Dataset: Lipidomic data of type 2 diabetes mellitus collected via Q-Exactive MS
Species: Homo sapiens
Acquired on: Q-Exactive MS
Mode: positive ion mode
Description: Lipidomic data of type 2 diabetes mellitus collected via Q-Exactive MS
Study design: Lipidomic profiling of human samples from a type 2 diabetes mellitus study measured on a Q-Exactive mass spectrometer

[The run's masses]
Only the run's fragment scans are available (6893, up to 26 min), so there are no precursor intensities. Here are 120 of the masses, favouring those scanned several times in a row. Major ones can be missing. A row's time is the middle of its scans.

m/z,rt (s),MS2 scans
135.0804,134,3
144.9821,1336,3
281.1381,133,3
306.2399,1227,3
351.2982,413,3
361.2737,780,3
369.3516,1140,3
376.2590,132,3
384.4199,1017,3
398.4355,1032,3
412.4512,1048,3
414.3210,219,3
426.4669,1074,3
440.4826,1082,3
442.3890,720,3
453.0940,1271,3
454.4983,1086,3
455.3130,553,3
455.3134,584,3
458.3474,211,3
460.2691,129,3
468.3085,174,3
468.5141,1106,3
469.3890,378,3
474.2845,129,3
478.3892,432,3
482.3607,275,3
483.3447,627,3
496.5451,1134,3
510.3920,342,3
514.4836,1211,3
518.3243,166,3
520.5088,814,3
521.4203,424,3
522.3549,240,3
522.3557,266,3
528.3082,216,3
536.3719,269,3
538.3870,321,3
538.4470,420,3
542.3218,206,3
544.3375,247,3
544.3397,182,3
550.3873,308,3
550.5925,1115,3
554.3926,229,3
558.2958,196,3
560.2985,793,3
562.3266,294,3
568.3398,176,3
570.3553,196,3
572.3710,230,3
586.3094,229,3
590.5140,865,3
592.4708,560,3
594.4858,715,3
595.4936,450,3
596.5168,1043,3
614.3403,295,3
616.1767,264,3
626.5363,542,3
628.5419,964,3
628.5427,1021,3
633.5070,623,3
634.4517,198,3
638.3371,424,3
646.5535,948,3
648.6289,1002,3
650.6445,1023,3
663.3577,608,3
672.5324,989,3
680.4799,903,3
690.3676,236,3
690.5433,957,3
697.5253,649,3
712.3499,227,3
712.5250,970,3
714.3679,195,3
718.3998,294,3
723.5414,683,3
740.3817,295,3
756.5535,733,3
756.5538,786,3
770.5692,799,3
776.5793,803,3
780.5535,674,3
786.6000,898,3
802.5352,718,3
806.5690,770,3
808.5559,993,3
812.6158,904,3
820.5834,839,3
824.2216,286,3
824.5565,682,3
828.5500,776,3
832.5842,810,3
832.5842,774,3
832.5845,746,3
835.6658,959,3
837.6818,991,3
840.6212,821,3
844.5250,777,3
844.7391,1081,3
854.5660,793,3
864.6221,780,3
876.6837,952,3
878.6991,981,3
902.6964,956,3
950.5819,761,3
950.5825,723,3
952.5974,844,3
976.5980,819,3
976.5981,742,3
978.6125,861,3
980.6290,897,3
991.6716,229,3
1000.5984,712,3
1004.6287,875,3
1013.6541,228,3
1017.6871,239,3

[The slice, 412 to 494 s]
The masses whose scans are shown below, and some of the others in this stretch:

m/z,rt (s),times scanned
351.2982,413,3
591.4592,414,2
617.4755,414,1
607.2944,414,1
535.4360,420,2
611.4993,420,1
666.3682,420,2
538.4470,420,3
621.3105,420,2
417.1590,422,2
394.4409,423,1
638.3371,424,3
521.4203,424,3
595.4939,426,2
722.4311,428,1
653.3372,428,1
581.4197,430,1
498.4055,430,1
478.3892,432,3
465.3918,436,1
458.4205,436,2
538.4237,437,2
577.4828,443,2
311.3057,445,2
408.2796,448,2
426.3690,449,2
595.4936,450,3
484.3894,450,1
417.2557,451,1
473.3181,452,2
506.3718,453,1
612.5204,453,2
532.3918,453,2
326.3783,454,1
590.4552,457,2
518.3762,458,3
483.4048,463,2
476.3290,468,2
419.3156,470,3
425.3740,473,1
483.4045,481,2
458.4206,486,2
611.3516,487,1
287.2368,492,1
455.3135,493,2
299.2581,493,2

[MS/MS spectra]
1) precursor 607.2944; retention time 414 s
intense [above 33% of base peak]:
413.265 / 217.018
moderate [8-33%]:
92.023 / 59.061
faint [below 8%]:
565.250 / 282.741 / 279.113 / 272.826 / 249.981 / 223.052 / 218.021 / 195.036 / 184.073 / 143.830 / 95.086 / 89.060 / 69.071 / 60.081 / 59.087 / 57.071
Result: Fragments with one fitting formula: 89.060 C4H9O2+, 59.061 C2H7N2+.

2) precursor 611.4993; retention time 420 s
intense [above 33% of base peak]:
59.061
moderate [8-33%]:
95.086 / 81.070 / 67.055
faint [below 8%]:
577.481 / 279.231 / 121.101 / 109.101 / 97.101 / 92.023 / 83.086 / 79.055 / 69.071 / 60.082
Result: Fragments with one fitting formula: 121.101 C9H13+, 95.086 C7H11+, 81.070 C6H9+, 69.071 C5H9+, 67.055 C5H7+.

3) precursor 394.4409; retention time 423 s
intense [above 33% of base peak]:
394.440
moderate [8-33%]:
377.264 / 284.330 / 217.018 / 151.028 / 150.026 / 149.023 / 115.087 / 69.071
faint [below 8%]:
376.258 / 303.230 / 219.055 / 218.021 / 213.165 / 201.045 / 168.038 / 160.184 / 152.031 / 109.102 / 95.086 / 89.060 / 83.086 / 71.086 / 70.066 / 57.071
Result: Fragments with one fitting formula: 115.087 C5H11N2O+, 109.102 C8H13+, 95.086 C7H11+, 89.060 C4H9O2+, 83.086 C6H11+, 71.086 C5H11+, 70.066 C4H8N+, 57.071 C4H9+.

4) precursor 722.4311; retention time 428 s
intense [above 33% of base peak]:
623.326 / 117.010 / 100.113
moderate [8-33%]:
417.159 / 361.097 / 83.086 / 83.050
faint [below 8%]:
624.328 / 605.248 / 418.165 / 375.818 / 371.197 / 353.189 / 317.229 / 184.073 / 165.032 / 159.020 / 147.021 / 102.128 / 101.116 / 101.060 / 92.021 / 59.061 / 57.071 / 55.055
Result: Fragments with one fitting formula: 100.113 C6H14N+, 83.086 C6H11+, 83.050 C5H7O+.

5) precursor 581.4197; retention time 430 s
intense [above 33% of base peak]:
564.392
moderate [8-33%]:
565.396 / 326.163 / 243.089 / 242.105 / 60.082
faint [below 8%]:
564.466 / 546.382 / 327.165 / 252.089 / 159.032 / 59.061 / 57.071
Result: Fragments with one fitting formula: 60.082 C3H10N+, 59.061 C2H7N2+, 57.071 C4H9+.

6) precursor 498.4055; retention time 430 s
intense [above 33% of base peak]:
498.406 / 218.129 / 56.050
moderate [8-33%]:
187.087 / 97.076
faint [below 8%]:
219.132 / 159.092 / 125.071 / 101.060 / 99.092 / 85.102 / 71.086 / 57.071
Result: Fragments with one fitting formula: 125.071 C6H9N2O+, 99.092 C5H11N2+, 97.076 C5H9N2+.

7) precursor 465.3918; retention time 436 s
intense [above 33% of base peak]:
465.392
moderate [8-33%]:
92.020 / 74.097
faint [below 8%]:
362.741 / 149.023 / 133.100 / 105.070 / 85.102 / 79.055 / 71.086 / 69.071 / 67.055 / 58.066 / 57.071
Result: Fragments with one fitting formula: 105.070 C8H9+, 85.102 C6H13+, 79.055 C6H7+, 74.097 C4H12N+, 71.086 C5H11+, 69.071 C5H9+, 57.071 C4H9+.

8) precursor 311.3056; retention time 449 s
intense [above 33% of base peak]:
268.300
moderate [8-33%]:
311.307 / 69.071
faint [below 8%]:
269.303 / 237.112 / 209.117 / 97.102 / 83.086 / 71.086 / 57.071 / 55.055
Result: Ion formula C19H39N2O+; adduct and structure open.

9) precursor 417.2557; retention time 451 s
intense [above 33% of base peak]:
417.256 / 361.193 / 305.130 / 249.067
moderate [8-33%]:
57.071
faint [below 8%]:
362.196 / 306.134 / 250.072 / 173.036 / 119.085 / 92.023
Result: C25H38O3P+; most likely C25H37O3P as [M+H]+. No structure assigned. Class: Benzene and substituted derivatives.
Ranked candidates for C25H37O3P [M+H]+:
- 0.08 CC(C)(C)c1ccc(OP(C)(=O)Oc2ccc(C(C)(C)C)cc2C(C)(C)C)cc1 (in silico)
- 0.05 Cc1ccc(OP(O)Oc2ccc(C(C)(C)C)cc2C(C)(C)C)c(C(C)(C)C)c1
- 0.04 Cc1cc(C(C)(C)C)ccc1OP(O)Oc1ccc(C(C)(C)C)cc1C(C)(C)C
- 0.83 other
Peaks:
- m/z 417.256 precursor
- m/z 361.193 C21H30O3P+
- m/z 305.130 C17H22O3P+
- m/z 249.067 C13H14O3P+
- m/z 57.071 C4H9+

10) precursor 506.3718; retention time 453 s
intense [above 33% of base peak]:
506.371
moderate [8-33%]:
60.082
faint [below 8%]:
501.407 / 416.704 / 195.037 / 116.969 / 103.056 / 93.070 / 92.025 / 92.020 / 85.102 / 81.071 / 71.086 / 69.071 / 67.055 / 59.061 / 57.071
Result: C30H49N3NaO2+; most likely C30H49N3O2 as [M+Na]+. No structure assigned. Class: Azoles. This ion alone may not settle the call.
Peaks:
- m/z 506.371 precursor
- m/z 85.102 C6H13+
- m/z 81.071 C6H9+
- m/z 71.086 C5H11+
- m/z 60.082 C3H10N+
- m/z 59.061 C2H7N2+

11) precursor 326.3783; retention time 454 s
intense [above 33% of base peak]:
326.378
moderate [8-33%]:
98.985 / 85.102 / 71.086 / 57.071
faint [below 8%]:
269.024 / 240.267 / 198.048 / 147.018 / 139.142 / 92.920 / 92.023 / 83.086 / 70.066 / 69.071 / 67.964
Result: Ion formula C22H48N+; adduct and structure open. Class: Organonitrogen compounds.
Peaks:
- m/z 326.378 precursor
- m/z 85.102 C6H13+
- m/z 83.086 C6H11+
- m/z 71.086 C5H11+
- m/z 69.071 C5H9+
- m/z 57.071 C4H9+

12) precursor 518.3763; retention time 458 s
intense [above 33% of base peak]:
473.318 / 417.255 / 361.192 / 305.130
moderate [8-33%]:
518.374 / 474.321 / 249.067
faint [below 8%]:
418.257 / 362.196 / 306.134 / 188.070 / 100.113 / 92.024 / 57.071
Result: Fragments with one fitting formula: 100.113 C6H14N+, 57.071 C4H9+.

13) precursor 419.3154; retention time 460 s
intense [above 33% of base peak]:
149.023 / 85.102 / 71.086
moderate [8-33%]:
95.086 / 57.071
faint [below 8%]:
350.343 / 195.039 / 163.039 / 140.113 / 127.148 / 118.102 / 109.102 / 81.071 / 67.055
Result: Ion formula C26H43O4+; adduct and structure open. Class: Benzene and substituted derivatives.
Peaks:
- m/z 149.023 C8H5O3+
- m/z 127.148 C9H19+
- m/z 109.102 C8H13+
- m/z 95.086 C7H11+
- m/z 85.102 C6H13+
- m/z 81.071 C6H9+
- m/z 71.086 C5H11+
- m/z 67.055 C5H7+
- m/z 57.071 C4H9+

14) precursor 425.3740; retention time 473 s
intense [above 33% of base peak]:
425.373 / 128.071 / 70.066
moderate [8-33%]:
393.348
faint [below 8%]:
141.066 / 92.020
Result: C25H49N2O3+; most likely C25H48N2O3 as [M+H]+. No structure assigned. Class: Carboxylic acids and derivatives.
Ranked candidates for C25H48N2O3 [M+H]+:
- 0.16 CCCCCCCCCCCCCCCCCCNC(=O)C1CCCN1C(=O)OC (in silico)
- 0.84 other
Peaks:
- m/z 425.373 precursor
- m/z 393.348 C24H45N2O2+
- m/z 128.071 C6H10NO2+
- m/z 70.066 C4H8N+

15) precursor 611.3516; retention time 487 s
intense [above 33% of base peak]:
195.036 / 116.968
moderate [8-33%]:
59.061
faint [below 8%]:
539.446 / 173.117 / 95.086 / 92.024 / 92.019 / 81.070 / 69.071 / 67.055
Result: Fragments with one fitting formula: 95.086 C7H11+, 59.061 C2H7N2+.

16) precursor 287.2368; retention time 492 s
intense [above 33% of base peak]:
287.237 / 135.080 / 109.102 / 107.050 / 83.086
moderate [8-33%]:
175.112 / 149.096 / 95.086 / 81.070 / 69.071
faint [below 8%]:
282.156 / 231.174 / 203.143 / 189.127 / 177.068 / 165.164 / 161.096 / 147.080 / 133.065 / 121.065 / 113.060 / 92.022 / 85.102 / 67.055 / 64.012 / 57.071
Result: Ion formula C20H31O+; adduct and structure open.
Peaks:
- m/z 287.237 precursor
- m/z 189.127 C13H17O+
- m/z 175.112 C12H15O+
- m/z 161.096 C11H13O+
- m/z 149.096 C10H13O+
- m/z 135.080 C9H11O+
- m/z 133.065 C9H9O+
- m/z 121.065 C8H9O+
- m/z 109.102 C8H13+
- m/z 107.050 C7H7O+
- m/z 95.086 C7H11+
- m/z 83.086 C6H11+
- m/z 81.070 C6H9+
- m/z 69.071 C5H9+
- m/z 57.071 C4H9+

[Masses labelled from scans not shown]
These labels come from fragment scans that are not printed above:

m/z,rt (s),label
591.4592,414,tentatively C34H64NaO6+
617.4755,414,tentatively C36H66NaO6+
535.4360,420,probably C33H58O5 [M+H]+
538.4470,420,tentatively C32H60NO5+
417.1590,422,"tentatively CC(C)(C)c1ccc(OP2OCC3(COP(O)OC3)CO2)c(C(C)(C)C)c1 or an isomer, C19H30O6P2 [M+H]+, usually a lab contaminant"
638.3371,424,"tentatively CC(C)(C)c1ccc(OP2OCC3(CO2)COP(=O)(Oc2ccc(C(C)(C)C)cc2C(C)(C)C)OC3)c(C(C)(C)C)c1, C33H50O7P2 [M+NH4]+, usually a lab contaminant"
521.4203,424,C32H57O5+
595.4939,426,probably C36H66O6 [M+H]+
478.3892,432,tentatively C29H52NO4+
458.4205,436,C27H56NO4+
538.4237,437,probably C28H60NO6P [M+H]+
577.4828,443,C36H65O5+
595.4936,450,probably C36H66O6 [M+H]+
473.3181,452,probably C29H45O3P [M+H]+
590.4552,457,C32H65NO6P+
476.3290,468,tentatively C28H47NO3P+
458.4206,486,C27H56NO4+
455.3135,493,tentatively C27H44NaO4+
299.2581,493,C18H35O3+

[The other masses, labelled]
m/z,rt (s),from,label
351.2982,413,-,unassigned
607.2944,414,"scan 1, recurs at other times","unassigned (perhaps background, or a peak's tail)"
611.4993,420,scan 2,unassigned
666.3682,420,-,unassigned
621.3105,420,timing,"probably [M+H]+ of the molecule that gives 638.3371 (C33H50O7P2), usually a lab contaminant"
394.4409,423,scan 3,unassigned
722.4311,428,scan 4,unassigned
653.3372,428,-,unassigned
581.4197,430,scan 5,unassigned
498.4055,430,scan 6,unassigned
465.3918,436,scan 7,unassigned
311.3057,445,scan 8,probably C19H39N2O+
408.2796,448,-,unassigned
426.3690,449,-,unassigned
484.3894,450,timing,probably [M+H]+ of the molecule that gives 506.3718 (C30H49N3O2)
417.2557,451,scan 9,probably C25H37O3P [M+H]+
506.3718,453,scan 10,probably C30H49N3O2 [M+Na]+
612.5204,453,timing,probably [M+NH4]+ of the molecule that gives 595.4936 (C36H66O6)
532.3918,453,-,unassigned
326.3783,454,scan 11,C22H48N+
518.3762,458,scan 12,unassigned
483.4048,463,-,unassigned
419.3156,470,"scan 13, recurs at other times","C26H43O4+ (perhaps background, or a peak's tail)"
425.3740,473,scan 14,probably C25H48N2O3 [M+H]+
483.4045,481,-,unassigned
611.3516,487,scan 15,unassigned
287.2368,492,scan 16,C20H31O+

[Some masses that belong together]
- At 424 s, 2 masses probably come from one molecule, tentatively CC(C)(C)c1ccc(OP2OCC3(CO2)COP(=O)(Oc2ccc(C(C)(C)C)cc2C(C)(C)C)OC3)c(C(C)(C)C)c1 (C33H50O7P2), usually a lab contaminant: 638.3371 [M+NH4]+ and 621.3105 [M+H]+.
- At 450 s, 2 masses probably come from one molecule, C36H66O6: 595.4936 [M+H]+ and 612.5204 [M+NH4]+.
- At 453 s, 2 masses probably come from one molecule, C30H49N3O2: 506.3718 [M+Na]+ and 484.3894 [M+H]+.